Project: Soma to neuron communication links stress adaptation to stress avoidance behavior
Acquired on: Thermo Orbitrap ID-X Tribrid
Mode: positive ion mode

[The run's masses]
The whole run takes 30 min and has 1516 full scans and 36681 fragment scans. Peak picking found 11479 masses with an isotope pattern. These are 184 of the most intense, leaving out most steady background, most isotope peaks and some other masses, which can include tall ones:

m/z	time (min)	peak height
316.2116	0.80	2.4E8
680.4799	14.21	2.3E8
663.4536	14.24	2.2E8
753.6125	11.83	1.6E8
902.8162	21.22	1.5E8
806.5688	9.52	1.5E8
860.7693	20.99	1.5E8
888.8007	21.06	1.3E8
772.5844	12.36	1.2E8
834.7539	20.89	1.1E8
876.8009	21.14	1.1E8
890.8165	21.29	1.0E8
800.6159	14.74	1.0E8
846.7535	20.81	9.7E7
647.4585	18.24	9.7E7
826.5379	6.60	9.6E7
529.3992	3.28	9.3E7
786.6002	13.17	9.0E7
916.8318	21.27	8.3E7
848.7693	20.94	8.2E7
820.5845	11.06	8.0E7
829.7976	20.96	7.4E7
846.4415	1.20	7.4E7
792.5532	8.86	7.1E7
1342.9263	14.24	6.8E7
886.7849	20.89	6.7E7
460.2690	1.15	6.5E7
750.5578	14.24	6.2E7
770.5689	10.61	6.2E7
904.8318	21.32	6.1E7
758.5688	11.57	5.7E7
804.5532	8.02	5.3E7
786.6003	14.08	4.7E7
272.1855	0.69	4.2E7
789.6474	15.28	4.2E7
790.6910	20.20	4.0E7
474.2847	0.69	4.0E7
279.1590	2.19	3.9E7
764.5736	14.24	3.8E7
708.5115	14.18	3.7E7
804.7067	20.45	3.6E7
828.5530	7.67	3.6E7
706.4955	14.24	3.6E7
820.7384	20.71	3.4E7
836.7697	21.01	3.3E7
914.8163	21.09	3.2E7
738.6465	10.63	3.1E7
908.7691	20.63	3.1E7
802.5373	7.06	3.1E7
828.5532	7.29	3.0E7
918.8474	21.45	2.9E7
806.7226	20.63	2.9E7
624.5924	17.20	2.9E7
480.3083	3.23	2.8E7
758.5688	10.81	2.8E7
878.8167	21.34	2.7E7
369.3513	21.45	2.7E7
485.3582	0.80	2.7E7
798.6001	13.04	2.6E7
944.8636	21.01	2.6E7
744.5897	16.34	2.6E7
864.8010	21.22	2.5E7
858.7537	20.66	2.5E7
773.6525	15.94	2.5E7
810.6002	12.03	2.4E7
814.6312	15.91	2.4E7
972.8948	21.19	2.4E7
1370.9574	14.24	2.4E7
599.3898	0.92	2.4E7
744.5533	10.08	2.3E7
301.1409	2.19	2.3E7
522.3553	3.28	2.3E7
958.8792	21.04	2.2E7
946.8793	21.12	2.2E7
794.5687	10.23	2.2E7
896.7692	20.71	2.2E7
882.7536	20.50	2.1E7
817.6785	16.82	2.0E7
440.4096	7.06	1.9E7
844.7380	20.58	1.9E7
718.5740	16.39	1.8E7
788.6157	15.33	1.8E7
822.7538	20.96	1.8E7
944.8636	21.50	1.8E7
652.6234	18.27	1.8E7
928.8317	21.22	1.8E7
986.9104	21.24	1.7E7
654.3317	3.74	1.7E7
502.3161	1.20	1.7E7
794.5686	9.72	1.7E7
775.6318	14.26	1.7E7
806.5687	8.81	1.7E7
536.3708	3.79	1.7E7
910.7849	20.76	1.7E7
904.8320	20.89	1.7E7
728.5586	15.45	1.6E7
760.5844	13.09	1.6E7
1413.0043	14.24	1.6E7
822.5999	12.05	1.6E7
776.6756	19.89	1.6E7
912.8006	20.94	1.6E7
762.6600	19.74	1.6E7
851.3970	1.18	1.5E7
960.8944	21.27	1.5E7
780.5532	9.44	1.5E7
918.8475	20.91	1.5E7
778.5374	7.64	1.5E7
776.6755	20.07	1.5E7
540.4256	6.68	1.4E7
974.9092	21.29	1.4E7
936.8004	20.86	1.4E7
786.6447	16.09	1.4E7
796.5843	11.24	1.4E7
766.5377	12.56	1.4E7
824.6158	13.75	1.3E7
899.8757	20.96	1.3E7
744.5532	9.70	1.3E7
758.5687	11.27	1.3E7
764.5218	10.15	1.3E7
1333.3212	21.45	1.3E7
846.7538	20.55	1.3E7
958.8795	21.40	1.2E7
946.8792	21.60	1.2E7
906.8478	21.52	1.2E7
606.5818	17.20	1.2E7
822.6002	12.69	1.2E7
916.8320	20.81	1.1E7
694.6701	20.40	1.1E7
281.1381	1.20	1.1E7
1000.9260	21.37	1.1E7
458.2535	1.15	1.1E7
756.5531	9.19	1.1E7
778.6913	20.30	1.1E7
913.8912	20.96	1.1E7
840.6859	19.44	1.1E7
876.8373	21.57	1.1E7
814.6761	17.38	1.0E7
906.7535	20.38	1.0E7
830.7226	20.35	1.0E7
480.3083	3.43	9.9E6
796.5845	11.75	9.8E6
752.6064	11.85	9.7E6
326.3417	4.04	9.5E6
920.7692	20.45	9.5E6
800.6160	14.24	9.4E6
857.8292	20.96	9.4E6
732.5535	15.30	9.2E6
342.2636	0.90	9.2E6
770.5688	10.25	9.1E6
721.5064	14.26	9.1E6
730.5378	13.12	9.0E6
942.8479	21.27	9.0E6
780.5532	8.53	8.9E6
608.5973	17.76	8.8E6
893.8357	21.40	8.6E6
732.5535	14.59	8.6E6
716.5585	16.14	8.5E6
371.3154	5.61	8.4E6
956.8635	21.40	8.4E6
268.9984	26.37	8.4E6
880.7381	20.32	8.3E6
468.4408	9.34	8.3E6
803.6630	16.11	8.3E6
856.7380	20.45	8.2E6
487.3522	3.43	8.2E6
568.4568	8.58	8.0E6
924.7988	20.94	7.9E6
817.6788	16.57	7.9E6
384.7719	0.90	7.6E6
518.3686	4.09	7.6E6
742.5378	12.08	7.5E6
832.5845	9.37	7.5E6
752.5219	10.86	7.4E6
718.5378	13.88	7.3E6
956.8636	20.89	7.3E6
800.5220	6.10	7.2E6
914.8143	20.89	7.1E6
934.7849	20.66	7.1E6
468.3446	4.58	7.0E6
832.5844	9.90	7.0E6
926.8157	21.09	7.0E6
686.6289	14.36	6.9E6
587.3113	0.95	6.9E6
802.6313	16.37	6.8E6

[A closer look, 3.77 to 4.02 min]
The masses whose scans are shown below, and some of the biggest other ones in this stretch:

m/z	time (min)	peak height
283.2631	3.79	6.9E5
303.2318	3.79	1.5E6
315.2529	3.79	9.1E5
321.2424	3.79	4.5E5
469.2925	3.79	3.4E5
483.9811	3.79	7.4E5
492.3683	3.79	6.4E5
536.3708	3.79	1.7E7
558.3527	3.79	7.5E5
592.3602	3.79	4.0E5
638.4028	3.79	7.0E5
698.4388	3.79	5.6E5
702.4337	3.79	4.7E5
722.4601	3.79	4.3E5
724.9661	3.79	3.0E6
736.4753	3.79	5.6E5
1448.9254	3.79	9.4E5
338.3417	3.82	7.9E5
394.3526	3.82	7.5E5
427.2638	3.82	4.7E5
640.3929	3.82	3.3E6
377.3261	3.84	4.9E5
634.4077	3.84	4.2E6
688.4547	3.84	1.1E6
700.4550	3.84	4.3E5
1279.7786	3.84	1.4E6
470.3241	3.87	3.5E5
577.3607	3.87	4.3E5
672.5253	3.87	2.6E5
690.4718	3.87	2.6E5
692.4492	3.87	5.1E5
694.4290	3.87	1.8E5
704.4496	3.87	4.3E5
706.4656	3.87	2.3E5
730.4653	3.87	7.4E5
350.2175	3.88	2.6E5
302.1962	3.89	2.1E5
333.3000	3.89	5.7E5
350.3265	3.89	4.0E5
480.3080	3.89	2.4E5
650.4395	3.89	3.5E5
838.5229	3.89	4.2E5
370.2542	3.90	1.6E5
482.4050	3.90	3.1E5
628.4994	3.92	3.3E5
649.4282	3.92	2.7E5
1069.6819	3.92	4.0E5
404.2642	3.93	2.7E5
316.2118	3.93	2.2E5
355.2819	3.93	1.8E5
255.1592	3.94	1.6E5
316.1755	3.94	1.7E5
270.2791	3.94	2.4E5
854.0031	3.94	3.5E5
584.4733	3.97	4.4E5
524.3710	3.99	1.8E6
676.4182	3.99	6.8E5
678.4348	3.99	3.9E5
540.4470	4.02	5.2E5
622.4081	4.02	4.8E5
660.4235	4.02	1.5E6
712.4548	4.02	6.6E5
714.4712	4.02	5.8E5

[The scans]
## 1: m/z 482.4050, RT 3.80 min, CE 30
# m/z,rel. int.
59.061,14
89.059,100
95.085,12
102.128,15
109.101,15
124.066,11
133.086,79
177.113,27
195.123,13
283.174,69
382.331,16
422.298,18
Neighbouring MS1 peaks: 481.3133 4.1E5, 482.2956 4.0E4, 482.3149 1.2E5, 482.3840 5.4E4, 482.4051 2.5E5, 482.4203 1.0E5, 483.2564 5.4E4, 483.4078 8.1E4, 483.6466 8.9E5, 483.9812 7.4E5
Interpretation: Ion C25H56NO7+, likely [M+NH4]+ of C25H52O7; structure open.
Ranked candidates for C25H52O7 [M+NH4]+: CCCCCCCCCCCCCOCCOCCOCCOCCOCCOCCO, p=0.28 | CCCCCCCCCCCC(C)OCCOCCOCCOCCOCCOCCO (in silico), p=0.06 | none of these, p=0.66
Peaks: 382.331 C23H44NO3+ | 283.174 C12H27O7+ | 195.123 C8H19O5+ | 109.101 C8H13+ | 95.085 C7H11+

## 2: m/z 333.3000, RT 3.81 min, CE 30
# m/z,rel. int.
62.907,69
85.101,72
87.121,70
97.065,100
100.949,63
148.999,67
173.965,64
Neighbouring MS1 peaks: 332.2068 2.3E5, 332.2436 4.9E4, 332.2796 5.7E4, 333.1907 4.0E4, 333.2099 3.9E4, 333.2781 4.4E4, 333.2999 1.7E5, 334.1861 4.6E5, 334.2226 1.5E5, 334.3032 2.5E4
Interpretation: The ion is C19H41O4+. A better scan would help confirm this. Much of the strong signal is not assigned to this ion.

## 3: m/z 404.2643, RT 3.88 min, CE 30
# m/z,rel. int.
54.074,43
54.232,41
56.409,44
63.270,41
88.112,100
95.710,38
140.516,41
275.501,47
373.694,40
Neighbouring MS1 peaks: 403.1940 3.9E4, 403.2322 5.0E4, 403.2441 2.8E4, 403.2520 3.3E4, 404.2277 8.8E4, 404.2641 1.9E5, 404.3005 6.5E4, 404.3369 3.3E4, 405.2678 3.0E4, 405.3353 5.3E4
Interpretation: Best ion formula, uncertain: C20H38NO7+. A better scan would help confirm this. Much of the strong signal is not assigned to this ion. The spectrum may be mixed.

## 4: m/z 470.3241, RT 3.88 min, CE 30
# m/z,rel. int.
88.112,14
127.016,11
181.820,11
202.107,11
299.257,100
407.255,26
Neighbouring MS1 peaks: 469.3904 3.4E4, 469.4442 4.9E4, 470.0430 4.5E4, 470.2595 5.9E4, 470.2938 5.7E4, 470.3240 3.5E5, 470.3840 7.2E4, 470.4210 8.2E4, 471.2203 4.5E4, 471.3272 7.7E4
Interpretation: Best ion formula, uncertain: C22H49NO7P+. This ion alone may not settle the call. The spectrum may be mixed.
Peaks: 407.255 C20H40O6P+ | 299.257 C18H35O3+ | 202.107 C9H16NO4+ | 127.016 C2H8O4P+ | 88.112 C5H14N+

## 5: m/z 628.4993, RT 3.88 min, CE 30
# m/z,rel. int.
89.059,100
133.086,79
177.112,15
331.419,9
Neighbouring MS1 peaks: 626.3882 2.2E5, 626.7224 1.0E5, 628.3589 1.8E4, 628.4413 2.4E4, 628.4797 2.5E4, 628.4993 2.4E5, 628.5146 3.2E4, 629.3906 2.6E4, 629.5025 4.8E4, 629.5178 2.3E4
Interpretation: [M+NH4]+ of C32H66O10; a weak lead is CCCCCCCCCCCCCCOCCOCCOCCOCCOCCOCCOCCOCCOCCO or something close to it.
Peaks: 177.112 C8H17O4+ | 133.086 C6H13O3+ | 89.059 C4H9O2+

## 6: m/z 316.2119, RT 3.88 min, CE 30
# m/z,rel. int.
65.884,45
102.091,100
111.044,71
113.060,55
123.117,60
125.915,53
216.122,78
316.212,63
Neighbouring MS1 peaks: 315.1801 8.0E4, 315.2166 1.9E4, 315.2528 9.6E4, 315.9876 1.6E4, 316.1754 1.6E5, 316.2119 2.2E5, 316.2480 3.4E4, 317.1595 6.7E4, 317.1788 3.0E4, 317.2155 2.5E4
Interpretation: Tentatively COC(=O)CCC(=O)OCCN1C(C)(C)CC(O)CC1(C)C (C16H29NO5, [M+H]+).
Ranked candidates for C16H29NO5 [M+H]+: COC(=O)CCC(=O)OCCN1C(C)(C)CC(O)CC1(C)C, p=0.63 | none of these, p=0.37
Peaks: 316.212 C16H30NO5+ (precursor) | 216.122 C10H18NO4+ | 123.117 C9H15+ | 113.060 C6H9O2+ | 111.044 C6H7O2+ | 102.091 C5H12NO+

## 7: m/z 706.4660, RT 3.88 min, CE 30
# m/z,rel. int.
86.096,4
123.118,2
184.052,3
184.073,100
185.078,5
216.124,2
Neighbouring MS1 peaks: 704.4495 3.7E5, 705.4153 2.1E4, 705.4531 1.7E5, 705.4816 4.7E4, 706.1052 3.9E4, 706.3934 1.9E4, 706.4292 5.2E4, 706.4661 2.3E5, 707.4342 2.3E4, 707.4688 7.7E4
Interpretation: The ion is C36H69NO10P+.
Peaks: 184.073 C5H15NO4P+

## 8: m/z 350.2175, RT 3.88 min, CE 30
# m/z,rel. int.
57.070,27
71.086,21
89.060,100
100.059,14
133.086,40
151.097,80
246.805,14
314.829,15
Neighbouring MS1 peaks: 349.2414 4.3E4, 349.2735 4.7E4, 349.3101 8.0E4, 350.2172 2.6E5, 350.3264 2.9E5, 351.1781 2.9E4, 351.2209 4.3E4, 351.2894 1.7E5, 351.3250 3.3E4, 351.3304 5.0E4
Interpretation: Best ion formula, uncertain: C16H32NO7+. The spectrum may be mixed.
Peaks: 151.097 C6H15O4+ | 133.086 C6H13O3+ | 89.060 C4H9O2+ | 71.086 C5H11+ | 57.070 C4H9+

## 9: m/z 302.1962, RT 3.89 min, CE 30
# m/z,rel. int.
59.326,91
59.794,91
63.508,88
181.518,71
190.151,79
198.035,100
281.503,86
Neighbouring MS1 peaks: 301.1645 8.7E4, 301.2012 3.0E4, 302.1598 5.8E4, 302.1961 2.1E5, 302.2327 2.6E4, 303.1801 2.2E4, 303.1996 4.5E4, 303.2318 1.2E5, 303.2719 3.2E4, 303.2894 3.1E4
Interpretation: Best ion formula, uncertain: C15H28NO5+. A better scan would help confirm this. Much of the strong signal is not assigned to this ion.

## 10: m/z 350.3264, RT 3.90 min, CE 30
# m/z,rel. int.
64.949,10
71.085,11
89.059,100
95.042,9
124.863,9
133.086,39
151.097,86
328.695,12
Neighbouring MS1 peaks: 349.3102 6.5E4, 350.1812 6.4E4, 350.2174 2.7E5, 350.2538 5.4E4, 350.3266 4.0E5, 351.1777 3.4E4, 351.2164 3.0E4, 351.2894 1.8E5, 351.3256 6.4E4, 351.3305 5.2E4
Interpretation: Ion C19H44NO4+, likely [M+NH4]+ of C19H40O4; structure open. Likely class: Organooxygen compounds.
Ranked candidates for C19H40O4 [M+NH4]+: 2-[2-(2-tridecoxyethoxy)ethoxy]ethanol, CCCCCCCCCCCCCOCCOCCOCCO, p=0.50 | 2-[2-(2-tridecan-2-yloxyethoxy)ethoxy]ethanol, CCCCCCCCCCCC(C)OCCOCCOCCO, p=0.09 | none of these, p=0.41
Peaks: 151.097 C6H15O4+ | 71.085 C5H11+

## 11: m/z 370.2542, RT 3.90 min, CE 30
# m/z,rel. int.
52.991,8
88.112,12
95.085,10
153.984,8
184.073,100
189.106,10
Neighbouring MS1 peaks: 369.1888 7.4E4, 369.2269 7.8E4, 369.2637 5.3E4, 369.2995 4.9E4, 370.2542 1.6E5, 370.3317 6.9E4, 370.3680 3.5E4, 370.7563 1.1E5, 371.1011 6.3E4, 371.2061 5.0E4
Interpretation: Fragments with one fitting formula: 95.085 C7H11+, 88.112 C5H14N+. No formula scored well. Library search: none. The spectrum may be mixed.

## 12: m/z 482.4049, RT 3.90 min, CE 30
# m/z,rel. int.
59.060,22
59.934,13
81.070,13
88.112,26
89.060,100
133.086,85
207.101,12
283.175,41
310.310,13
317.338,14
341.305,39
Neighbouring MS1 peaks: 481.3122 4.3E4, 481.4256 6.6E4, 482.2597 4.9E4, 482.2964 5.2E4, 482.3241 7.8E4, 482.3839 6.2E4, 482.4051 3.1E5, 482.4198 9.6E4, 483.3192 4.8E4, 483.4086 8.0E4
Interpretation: Best ion formula, uncertain: C25H56NO7+. The spectrum may be mixed.
Peaks: 283.175 C12H27O7+ | 81.070 C6H9+

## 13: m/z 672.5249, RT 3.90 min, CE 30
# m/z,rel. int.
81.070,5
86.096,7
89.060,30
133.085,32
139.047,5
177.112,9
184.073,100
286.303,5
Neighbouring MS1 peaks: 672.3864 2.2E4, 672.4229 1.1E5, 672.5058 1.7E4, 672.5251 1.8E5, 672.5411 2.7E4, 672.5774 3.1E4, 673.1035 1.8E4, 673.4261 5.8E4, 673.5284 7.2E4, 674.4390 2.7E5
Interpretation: Fragments with one fitting formula: 133.085 C6H13O3+, 89.060 C4H9O2+, 86.096 C5H12N+. Possible markers: 133.085 (polyethylene glycol unit), 89.060 (polyethylene glycol unit). No formula scored well. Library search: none. The spectrum may be mixed.

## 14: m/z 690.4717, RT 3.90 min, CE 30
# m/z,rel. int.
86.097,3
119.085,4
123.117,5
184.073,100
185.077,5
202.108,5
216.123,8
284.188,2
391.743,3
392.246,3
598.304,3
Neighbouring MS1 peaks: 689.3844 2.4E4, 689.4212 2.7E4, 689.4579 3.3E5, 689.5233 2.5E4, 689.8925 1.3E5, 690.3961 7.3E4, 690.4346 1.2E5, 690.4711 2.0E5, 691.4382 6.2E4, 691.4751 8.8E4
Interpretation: A weak lead: PC 28:2;O, C36H68NO9P, [M+H]+. The spectrum may be mixed.
Peaks: 216.123 C10H18NO4+ | 202.108 C9H16NO4+ | 184.073 C5H15NO4P+ | 123.117 C9H15+ | 119.085 C9H11+

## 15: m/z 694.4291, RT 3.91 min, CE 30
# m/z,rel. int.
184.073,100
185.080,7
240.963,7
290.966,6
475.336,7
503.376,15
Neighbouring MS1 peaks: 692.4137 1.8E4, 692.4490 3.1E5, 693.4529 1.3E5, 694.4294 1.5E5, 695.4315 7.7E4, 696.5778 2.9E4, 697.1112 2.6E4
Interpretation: Best ion formula, uncertain: C34H65NO11P+. This ion alone may not settle the call.
Peaks: 185.080 C9H13O4+ | 184.073 C5H15NO4P+

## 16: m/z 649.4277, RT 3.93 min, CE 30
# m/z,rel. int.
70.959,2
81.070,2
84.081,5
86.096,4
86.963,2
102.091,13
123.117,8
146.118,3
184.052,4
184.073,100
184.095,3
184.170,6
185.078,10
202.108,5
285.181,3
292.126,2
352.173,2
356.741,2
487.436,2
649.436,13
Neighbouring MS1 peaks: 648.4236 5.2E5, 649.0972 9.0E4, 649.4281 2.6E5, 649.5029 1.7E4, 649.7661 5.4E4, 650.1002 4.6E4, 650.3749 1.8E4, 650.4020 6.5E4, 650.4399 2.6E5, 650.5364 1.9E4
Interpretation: Fragments with one fitting formula: 123.117 C9H15+, 102.091 C5H12NO+. No formula scored well. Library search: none.

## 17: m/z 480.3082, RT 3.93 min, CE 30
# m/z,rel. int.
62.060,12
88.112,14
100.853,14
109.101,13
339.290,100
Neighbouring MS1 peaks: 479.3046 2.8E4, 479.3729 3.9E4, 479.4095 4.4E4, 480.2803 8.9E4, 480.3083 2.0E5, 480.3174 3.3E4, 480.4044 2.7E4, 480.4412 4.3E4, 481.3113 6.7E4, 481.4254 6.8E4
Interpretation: Likely the lipid LPE 18:1 (C23H46NO7P, [M+H]+). The spectrum may be mixed.
Peaks: 339.290 C21H39O3+ | 109.101 C8H13+ | 88.112 C5H14N+ | 62.060 C2H8NO+

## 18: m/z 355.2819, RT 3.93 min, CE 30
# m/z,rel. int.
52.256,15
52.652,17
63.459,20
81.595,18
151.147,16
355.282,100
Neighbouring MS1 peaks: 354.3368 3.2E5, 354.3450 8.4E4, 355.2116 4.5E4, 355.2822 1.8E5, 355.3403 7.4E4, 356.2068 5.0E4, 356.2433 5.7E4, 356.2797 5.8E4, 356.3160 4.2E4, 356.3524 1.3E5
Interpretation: The ion is C19H40NaO4+. This ion alone may not settle the call. The spectrum may be mixed.

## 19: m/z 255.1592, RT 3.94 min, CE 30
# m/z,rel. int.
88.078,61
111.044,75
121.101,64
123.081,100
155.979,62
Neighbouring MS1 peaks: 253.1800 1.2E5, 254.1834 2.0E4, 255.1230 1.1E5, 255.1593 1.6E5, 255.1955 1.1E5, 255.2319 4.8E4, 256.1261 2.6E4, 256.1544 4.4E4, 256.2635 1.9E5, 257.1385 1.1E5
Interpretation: Best ion formula, uncertain: C14H23O4+. A better scan would help confirm this. The spectrum may be mixed.
Peaks: 123.081 C8H11O+ | 121.101 C9H13+ | 111.044 C6H7O2+

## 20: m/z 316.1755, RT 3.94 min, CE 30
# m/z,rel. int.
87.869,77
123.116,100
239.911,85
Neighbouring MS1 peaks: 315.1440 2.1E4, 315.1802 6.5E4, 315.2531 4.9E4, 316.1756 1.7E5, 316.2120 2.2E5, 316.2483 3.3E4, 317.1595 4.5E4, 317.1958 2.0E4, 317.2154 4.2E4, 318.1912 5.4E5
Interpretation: Best ion formula, uncertain: C15H26NO6+. A better scan would help confirm this. The spectrum may be mixed.

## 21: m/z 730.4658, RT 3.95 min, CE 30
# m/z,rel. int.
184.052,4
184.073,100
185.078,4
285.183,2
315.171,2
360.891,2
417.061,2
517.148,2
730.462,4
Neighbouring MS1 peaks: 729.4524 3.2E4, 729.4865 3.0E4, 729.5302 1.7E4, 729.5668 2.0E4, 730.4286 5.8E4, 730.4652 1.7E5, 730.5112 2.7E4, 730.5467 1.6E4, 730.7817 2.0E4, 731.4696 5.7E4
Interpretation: Ion C38H69NO10P+, likely [M+H]+ of C38H68NO10P; structure open. Likely class: Glycerophospholipids.
Peaks: 730.462 C38H69NO10P+ (precursor) | 184.073 C5H15NO4P+

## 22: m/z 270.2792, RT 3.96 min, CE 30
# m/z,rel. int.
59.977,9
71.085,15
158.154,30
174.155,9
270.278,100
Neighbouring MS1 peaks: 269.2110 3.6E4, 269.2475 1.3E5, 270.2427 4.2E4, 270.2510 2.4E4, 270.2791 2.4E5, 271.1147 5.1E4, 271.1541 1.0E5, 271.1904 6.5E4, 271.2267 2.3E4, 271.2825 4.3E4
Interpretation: The ion is C17H36NO+.
Peaks: 270.278 C17H36NO+ (precursor) | 158.154 C9H20NO+ | 71.085 C5H11+

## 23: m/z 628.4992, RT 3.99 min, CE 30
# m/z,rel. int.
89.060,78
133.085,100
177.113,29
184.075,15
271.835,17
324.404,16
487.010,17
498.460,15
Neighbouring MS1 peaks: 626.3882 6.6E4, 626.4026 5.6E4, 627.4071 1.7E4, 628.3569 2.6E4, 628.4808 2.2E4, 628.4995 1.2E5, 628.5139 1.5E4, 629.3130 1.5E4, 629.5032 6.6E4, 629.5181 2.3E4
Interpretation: [M+NH4]+ of C32H66O10; a weak lead is CCCCCCCCCCCCCCOCCOCCOCCOCCOCCOCCOCCOCCOCCO or something close to it.
Peaks: 184.075 C12H10NO+ | 177.113 C8H17O4+ | 133.085 C6H13O3+ | 89.060 C4H9O2+

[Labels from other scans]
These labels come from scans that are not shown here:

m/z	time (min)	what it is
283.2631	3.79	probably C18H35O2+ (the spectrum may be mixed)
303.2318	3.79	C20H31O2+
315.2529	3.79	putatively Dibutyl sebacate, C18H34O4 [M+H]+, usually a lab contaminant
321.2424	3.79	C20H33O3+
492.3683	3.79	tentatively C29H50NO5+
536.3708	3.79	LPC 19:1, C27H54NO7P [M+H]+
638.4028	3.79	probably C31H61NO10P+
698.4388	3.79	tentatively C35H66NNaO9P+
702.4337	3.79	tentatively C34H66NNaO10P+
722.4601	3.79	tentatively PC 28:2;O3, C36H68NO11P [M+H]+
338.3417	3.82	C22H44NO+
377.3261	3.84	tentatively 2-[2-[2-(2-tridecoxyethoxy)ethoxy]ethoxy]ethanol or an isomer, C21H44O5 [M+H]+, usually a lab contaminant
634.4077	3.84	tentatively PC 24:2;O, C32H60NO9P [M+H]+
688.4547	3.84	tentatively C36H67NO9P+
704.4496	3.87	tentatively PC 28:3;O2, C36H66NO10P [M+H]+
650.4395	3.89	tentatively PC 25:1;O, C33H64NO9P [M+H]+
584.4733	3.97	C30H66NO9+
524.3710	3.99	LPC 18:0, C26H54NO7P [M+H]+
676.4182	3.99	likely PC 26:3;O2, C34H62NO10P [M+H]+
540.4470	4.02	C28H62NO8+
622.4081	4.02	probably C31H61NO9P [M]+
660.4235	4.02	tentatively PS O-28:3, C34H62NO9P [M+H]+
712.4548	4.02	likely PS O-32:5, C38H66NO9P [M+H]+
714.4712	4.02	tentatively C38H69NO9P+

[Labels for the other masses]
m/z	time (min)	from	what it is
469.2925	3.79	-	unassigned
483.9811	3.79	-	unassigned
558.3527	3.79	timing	probably [M+Na]+ of the molecule that gives 536.3708 (LPC 19:1)
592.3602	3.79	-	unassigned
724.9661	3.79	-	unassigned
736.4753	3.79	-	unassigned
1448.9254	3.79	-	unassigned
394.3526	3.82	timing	probably [M+NH4]+ of the molecule that gives 377.3261 (C21H44O5), usually a lab contaminant
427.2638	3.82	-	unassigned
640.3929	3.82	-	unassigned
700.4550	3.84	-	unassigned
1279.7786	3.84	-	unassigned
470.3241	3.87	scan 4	tentatively C22H49NO7P+ (the spectrum may be mixed)
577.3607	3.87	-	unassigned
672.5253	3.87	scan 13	unassigned
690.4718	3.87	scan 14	tentatively PC 28:2;O, C36H68NO9P [M+H]+ (the spectrum may be mixed)
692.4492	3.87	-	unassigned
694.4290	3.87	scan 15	tentatively C34H65NO11P+
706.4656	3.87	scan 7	C36H69NO10P+
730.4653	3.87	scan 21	probably C38H68NO10P [M+H]+
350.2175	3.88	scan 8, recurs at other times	tentatively C16H32NO7+ (the spectrum may be mixed) (perhaps background, or a peak's tail)
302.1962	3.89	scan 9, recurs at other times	tentatively C15H28NO5+ (the spectrum may be mixed) (perhaps background, or a peak's tail)
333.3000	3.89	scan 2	probably C19H41O4+ (the spectrum may be mixed)
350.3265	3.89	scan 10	probably C19H40O4 [M+NH4]+
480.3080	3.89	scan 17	likely LPE 18:1, C23H46NO7P [M+H]+ (the spectrum may be mixed)
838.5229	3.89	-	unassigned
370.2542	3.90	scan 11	unassigned
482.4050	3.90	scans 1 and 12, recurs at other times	probably C25H52O7 [M+NH4]+ (perhaps background, or a peak's tail)
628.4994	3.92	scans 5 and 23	tentatively CCCCCCCCCCCCCCOCCOCCOCCOCCOCCOCCOCCOCCOCCO or an isomer, C32H66O10 [M+NH4]+, usually a lab contaminant
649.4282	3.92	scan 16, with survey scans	probably an isotope peak of 649.0971
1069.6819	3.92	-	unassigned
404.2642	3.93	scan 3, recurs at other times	tentatively C20H38NO7+ (the spectrum may be mixed) (perhaps background, or a peak's tail)
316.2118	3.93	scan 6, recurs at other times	tentatively COC(=O)CCC(=O)OCCN1C(C)(C)CC(O)CC1(C)C, C16H29NO5 [M+H]+, usually a lab contaminant (perhaps background, or a peak's tail)
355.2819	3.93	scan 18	probably C19H40NaO4+ (the spectrum may be mixed)
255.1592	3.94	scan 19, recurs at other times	tentatively C14H23O4+ (the spectrum may be mixed) (perhaps background, or a peak's tail)
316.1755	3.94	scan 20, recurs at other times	tentatively C15H26NO6+ (the spectrum may be mixed) (perhaps background, or a peak's tail)
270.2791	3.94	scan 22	C17H36NO+
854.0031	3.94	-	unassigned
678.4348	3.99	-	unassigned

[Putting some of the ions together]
- At 3.79 min, 2 masses probably come from one molecule, LPC 19:1 (C27H54NO7P): 536.3708 [M+H]+ and 558.3527 [M+Na]+.
- At 3.84 min, 2 masses probably come from one molecule, tentatively 2-[2-[2-(2-tridecoxyethoxy)ethoxy]ethoxy]ethanol or an isomer (C21H44O5), usually a lab contaminant: 377.3261 [M+H]+ and 394.3526 [M+NH4]+.